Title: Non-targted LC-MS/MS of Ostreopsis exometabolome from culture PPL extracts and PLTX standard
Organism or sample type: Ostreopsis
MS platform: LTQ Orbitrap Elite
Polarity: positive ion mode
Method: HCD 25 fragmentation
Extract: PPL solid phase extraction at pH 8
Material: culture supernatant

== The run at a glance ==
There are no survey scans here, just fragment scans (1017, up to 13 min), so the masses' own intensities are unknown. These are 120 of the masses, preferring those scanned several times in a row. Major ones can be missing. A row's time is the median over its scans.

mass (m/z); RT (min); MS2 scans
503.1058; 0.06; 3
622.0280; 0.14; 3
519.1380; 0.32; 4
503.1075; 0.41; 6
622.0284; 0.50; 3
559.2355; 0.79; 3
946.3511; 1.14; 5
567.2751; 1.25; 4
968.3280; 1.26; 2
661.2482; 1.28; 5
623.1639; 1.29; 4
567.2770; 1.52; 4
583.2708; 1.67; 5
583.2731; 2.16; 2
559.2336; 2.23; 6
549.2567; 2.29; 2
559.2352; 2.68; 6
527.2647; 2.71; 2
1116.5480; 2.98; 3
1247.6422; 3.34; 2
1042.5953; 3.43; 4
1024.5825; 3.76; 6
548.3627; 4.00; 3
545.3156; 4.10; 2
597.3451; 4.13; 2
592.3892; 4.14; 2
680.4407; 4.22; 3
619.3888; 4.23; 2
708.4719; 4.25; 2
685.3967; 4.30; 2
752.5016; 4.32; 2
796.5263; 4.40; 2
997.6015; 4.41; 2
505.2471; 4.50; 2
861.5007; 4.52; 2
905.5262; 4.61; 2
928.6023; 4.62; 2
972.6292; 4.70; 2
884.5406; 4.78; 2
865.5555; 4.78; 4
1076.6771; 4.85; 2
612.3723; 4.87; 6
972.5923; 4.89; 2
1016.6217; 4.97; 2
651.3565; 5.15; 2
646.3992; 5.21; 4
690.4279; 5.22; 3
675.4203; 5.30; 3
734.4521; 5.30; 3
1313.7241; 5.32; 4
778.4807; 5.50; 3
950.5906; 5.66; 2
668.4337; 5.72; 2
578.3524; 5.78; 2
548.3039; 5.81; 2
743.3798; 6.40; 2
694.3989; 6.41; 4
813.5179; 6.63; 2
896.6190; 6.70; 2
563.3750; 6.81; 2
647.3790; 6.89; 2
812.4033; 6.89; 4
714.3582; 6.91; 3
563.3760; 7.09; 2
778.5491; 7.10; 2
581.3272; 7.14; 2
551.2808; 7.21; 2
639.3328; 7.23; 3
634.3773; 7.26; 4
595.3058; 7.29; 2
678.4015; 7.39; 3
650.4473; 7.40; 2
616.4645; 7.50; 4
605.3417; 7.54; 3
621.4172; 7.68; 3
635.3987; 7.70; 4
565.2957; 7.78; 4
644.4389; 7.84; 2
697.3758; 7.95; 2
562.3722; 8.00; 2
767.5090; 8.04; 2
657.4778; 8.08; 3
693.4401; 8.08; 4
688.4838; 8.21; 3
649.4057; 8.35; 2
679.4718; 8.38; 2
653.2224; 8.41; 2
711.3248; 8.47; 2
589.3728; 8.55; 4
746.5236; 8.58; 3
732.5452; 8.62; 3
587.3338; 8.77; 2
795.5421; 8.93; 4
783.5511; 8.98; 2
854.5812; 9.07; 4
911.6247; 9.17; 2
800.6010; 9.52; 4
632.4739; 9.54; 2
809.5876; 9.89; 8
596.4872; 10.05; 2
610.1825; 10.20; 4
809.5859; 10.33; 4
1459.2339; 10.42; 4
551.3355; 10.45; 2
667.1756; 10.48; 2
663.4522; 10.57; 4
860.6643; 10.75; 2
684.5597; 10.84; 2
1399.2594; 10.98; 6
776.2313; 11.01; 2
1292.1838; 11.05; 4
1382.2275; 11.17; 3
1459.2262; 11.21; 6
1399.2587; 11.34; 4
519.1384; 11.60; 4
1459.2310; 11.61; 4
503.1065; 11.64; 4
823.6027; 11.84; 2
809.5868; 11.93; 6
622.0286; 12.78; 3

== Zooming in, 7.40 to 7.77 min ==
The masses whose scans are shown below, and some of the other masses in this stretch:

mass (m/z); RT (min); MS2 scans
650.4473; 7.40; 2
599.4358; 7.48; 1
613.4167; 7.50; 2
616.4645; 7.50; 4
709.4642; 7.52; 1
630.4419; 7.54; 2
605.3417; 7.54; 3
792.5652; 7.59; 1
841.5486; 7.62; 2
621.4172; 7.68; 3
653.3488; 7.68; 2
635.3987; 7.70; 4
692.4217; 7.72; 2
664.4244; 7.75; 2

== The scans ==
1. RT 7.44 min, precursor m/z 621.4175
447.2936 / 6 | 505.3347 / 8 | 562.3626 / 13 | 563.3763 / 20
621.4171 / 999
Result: [M+Na]+ of C30H62O11; best candidate, uncertain: PPG (10), CC(O)COC(C)COC(C)COC(C)COC(C)COC(C)COC(C)COC(C)COC(C)COC(C)CO. A better scan would help confirm this.
Candidates for C30H62O11 [M+Na]+, with the chance of each:
PPG (10), CC(O)COC(C)COC(C)COC(C)COC(C)COC(C)COC(C)COC(C)COC(C)COC(C)CO 69%
CC(O)COC(C)COC(C)COC(C)COC(C)COCC(C)OCC(C)OCC(C)OCC(C)OCC(C)O 4%
not listed 27%
Peak assignments:
621.4171 = C30H62NaO11+ (precursor)
505.3347 = C24H50NaO9+
447.2936 = C21H44NaO8+

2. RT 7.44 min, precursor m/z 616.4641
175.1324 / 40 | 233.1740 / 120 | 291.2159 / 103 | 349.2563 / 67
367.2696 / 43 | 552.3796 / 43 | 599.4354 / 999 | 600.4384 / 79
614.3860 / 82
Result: [M+NH4]+ of C30H62O11; best candidate, uncertain: PPG (10), CC(O)COC(C)COC(C)COC(C)COC(C)COC(C)COC(C)COC(C)COC(C)COC(C)CO. A better scan would help confirm this.
Candidates for C30H62O11 [M+NH4]+, with the chance of each:
PPG (10), CC(O)COC(C)COC(C)COC(C)COC(C)COC(C)COC(C)COC(C)COC(C)COC(C)CO 56%
CC(O)COC(C)COC(C)COC(C)COC(C)COCC(C)OCC(C)OCC(C)OCC(C)OCC(C)O 3%
not listed 41%
Peak assignments:
599.4354 = C30H63O11+ (loss of NH3)
367.2696 = C18H39O7+
291.2159 = C15H31O5+
233.1740 = C12H25O4+
175.1324 = C9H19O3+

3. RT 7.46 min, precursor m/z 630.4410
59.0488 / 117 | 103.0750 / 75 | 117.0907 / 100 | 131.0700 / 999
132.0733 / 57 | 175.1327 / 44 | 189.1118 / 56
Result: C30H64NO12+; most likely C30H60O12 as [M+NH4]+. No structure assigned.
Candidates for C30H60O12 [M+NH4]+, with the chance of each:
CC(O)COC(C)COC(C)COC(C)COC(C)COC(C)COC(C)COC(C)COC(C)COC(C)C(=O)O (in silico) 11%
CC(O)COC(C)COC(C)COC(C)COC(C)COC(C)COC(C)COC(C)COC(C)COCCC(=O)O 4%
not listed 85%
Peak assignments:
189.1118 = C9H17O4+
175.1327 = C9H19O3+
131.0700 = C6H11O3+
117.0907 = C6H13O2+
103.0750 = C5H11O2+
59.0488 = C3H7O+

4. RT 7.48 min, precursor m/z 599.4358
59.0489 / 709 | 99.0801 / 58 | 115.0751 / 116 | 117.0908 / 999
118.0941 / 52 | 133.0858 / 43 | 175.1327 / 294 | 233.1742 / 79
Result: Elutes with scan 2, and together they fit one molecule, C30H62O11, as [M+NH4]+ there and [M+H]+ here. Tentative: PPG (10) (C30H62O11, [M+H]+), O(CC(C)OCC(C)OCC(C)OCC(C)OCC(C)OCC(C)OCC(C)O)C(C)COC(C)COC(C)CO, or a close isomer. Compound class: Organooxygen compounds.
Peak assignments:
233.1742 = C12H25O4+
175.1327 = C9H19O3+
117.0908 = C6H13O2+
115.0751 = C6H11O2+
99.0801 = C6H11O+
59.0489 = C3H7O+

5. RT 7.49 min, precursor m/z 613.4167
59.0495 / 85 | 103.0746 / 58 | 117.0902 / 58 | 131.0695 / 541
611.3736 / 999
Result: Comes out with scan 3, and together they fit one molecule, C30H60O12, as [M+NH4]+ there and [M+H]+ here. That would make the ion C30H61O12+.

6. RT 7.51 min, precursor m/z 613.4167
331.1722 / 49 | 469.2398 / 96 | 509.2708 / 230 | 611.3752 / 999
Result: Comes out with scan 3, and together they fit one molecule, C30H60O12, as [M+NH4]+ there and [M+H]+ here. The ion is then C30H61O12+.

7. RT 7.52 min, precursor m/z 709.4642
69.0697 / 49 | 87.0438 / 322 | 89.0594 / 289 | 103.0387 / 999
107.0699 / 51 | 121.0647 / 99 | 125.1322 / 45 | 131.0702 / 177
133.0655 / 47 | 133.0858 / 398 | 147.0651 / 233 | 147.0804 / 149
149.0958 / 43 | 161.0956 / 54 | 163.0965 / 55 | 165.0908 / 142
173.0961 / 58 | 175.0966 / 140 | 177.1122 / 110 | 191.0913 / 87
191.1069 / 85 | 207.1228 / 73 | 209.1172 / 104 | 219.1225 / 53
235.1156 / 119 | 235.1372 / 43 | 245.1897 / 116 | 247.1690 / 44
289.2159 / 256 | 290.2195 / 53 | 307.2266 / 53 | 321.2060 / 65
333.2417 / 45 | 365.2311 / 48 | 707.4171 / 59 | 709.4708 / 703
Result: Low-mass fragments fit 131.0702 C6H11O3+, 121.0647 C8H9O+, 107.0699 C4H11O3+, 103.0387 C4H7O3+, 89.0594 C4H9O2+, 87.0438 C4H7O2+. Candidate ion formulas, none certain: C38H65N2O10+, score 0.17. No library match.

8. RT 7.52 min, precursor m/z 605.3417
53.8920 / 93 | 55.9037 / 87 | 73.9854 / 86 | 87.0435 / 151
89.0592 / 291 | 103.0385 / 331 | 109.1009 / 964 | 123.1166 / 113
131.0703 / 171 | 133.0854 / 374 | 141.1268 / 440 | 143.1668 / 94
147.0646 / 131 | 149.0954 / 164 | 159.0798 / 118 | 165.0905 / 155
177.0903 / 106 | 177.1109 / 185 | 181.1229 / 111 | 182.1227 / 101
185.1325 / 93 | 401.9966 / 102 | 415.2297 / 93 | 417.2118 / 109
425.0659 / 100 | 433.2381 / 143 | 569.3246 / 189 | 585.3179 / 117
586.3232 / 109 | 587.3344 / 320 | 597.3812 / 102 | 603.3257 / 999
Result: Candidate ion formulas, none certain: C32H49N2O9+, score 0.63; C35H50NaO7+, score 0.26. The first would be C32H48N2O9 as [M+H]+. Assuming C32H49N2O9+: assigned ions: 587.3344 C32H47N2O8+, 417.2118 C20H33O9+, 185.1325 C14H17+, 181.1229 C11H17O2+, 177.0903 C11H13O2+, 165.0905 C10H13O2+, 159.0798 C11H11O+, 149.0954 C10H13O+, 147.0646 C6H11O4+, 141.1268 C9H17O+, 131.0703 C6H11O3+, 123.1166 C9H15+, 109.1009 C8H13+, 103.0385 C4H7O3+, 87.0435 C4H7O2+. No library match.

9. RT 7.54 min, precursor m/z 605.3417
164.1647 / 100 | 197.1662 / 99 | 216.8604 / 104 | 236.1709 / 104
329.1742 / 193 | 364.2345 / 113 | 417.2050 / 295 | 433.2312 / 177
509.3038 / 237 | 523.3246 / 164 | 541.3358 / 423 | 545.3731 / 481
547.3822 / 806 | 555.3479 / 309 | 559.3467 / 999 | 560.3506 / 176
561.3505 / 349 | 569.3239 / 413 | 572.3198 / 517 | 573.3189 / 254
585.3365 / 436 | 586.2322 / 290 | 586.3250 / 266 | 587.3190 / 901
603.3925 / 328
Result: Mass differences fit HF to 585.3365, CO2 to 561.3505. No confident formula. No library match.

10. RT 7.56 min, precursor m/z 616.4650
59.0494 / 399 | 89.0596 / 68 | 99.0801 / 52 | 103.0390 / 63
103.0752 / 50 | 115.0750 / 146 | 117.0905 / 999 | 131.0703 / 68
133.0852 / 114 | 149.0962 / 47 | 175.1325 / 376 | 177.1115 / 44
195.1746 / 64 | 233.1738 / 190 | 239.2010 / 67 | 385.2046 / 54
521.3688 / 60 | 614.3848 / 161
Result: Low-mass fragments fit 131.0703 C6H11O3+, 103.0752 C5H11O2+, 103.0390 C4H7O3+, 89.0596 C4H9O2+, 59.0494 C3H7O+. No confident formula. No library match.

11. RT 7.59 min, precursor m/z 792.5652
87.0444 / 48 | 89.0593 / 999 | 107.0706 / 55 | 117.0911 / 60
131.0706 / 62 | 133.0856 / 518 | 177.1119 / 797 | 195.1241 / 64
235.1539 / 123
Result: Low-mass fragments fit 131.0706 C6H11O3+, 117.0911 C6H13O2+, 107.0706 C4H11O3+, 89.0593 C4H9O2+. No confident formula. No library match.

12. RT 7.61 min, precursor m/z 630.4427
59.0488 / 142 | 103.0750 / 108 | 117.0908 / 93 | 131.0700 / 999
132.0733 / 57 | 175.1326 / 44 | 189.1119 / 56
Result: C30H64NO12+; most likely C30H60O12 as [M+NH4]+. No structure assigned.
Candidates for C30H60O12 [M+NH4]+, with the chance of each:
CC(O)COC(C)COC(C)COC(C)COC(C)COC(C)COC(C)COC(C)COC(C)COC(C)C(=O)O (in silico) 11%
CC(O)COC(C)COC(C)COC(C)COC(C)COC(C)COC(C)COC(C)COC(C)COCCC(=O)O 4%
not listed 85%
Peak assignments:
189.1119 = C9H17O4+
175.1326 = C9H19O3+
131.0700 = C6H11O3+
117.0908 = C6H13O2+
103.0750 = C5H11O2+
59.0488 = C3H7O+

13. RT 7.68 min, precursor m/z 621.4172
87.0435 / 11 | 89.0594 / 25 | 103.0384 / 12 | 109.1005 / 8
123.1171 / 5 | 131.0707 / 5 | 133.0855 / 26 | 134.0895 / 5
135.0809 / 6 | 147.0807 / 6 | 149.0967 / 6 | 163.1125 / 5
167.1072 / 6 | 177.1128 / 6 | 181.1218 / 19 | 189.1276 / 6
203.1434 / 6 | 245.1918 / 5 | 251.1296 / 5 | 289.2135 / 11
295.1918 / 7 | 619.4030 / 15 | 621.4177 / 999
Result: [M+Na]+ of C30H62O11; best candidate, uncertain: PPG (10), CC(O)COC(C)COC(C)COC(C)COC(C)COC(C)COC(C)COC(C)COC(C)COC(C)CO. A better scan would help confirm this.
Candidates for C30H62O11 [M+Na]+, with the chance of each:
PPG (10), CC(O)COC(C)COC(C)COC(C)COC(C)COC(C)COC(C)COC(C)COC(C)COC(C)CO 62%
CC(O)COC(C)COC(C)COC(C)COC(C)COCC(C)OCC(C)OCC(C)OCC(C)OCC(C)O 4%
not listed 34%
Peak assignments:
621.4177 = C30H62NaO11+ (precursor)
203.1434 = C14H19O+
189.1276 = C13H17O+
181.1218 = C11H17O2+
177.1128 = C8H17O4+
167.1072 = C10H15O2+
149.0967 = C10H13O+
147.0807 = C10H11O+
135.0809 = C9H11O+
131.0707 = C6H11O3+
123.1171 = C9H15+
109.1005 = C8H13+
103.0384 = C4H7O3+
89.0594 = C4H9O2+
87.0435 = C4H7O2+

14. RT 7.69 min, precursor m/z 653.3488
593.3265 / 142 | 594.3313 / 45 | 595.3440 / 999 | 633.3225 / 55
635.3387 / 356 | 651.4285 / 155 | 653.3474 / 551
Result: Mass differences fit H2O to 635.3387, C2H4O2 to 593.3265. Candidate ion formulas, none certain: C39H46FN4O4+, score 0.82; C36H54NaO7S+, score 0.14. The first would be C39H45FN4O4 as [M+H]+. Assuming C39H46FN4O4+: peaks explained: 635.3387 C39H44FN4O3+, 595.3440 C37H44FN4O2+, 593.3265 C37H42FN4O2+. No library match.

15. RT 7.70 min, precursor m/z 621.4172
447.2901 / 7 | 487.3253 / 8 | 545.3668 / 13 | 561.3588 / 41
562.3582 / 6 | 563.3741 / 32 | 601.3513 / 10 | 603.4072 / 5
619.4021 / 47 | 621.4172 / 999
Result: Ion formula probably C30H62NaO11+. A better scan would help confirm this.
Peak assignments:
621.4172 = C30H62NaO11+ (precursor)
603.4072 = C30H60NaO10+ (loss of H2O)
563.3741 = C27H56NaO10+ (loss of C3H6O)
561.3588 = C27H54NaO10+ (loss of C3H8O)
487.3253 = C24H48NaO8+
447.2901 = C21H44NaO8+

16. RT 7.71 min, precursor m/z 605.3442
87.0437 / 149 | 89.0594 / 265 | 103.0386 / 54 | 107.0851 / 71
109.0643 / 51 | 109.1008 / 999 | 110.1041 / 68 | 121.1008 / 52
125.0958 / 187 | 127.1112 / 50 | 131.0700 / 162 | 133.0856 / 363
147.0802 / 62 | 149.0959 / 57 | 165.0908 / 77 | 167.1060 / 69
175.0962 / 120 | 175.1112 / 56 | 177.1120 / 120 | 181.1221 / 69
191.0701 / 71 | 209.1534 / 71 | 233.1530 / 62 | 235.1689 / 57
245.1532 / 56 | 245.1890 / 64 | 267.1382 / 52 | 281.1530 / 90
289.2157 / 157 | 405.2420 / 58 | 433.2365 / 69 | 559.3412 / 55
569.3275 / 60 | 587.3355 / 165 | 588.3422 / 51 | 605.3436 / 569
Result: Low-mass fragments fit 149.0959 C10H13O+, 131.0700 C6H11O3+, 125.0958 C8H13O+, 121.1008 C9H13+, 109.1008 C8H13+, 107.0851 C8H11+, 103.0386 C4H7O3+, 89.0594 C4H9O2+, 87.0437 C4H7O2+. Candidate ion formulas, none certain: C35H50NaO7+, score 0.22. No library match.

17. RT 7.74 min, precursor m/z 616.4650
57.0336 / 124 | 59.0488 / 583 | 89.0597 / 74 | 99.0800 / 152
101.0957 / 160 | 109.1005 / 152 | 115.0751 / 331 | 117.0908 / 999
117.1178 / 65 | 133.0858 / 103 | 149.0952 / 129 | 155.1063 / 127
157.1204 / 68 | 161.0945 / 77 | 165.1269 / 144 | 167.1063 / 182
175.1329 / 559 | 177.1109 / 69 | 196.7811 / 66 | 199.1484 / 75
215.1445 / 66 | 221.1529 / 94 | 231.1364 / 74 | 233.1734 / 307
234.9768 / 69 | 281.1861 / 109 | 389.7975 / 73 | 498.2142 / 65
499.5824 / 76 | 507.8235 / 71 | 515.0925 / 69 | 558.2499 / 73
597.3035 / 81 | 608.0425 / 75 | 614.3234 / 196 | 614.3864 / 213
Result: Low-mass fragments fit 117.0908 C6H13O2+, 115.0751 C6H11O2+, 109.1005 C8H13+, 89.0597 C4H9O2+, 59.0488 C3H7O+, 57.0336 C3H5O+. No confident formula. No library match.

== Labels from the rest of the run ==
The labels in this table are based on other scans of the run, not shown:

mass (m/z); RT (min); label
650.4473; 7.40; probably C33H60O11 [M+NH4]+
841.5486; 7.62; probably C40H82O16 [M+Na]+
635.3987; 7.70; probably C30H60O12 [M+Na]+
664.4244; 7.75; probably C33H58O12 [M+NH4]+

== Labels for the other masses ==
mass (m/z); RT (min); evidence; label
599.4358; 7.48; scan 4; tentatively PPG (10) or an isomer, C30H62O11 [M+H]+, usually a lab contaminant
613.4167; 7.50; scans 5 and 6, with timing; probably [M+H]+ of the molecule that gives 630.4419 (C30H60O12)
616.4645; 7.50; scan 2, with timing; probably [M+NH4]+ of the molecule that gives 599.4358 (tentatively PPG (10) or an isomer), usually a lab contaminant
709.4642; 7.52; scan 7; unlabelled
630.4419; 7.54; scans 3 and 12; probably C30H60O12 [M+NH4]+
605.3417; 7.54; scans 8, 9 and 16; unlabelled
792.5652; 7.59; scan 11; unlabelled
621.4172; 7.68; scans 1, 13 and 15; tentatively PPG (10), C30H62O11 [M+Na]+, usually a lab contaminant
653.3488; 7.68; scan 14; unlabelled
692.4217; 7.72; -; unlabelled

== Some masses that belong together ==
- At 7.48 min, 2 masses probably come from one molecule, tentatively PPG (10) or an isomer (C30H62O11), usually a lab contaminant: 599.4358 [M+H]+ and 616.4645 [M+NH4]+.
- At 7.54 min, 2 masses probably come from one molecule, C30H60O12: 630.4419 [M+NH4]+ and 613.4167 [M+H]+.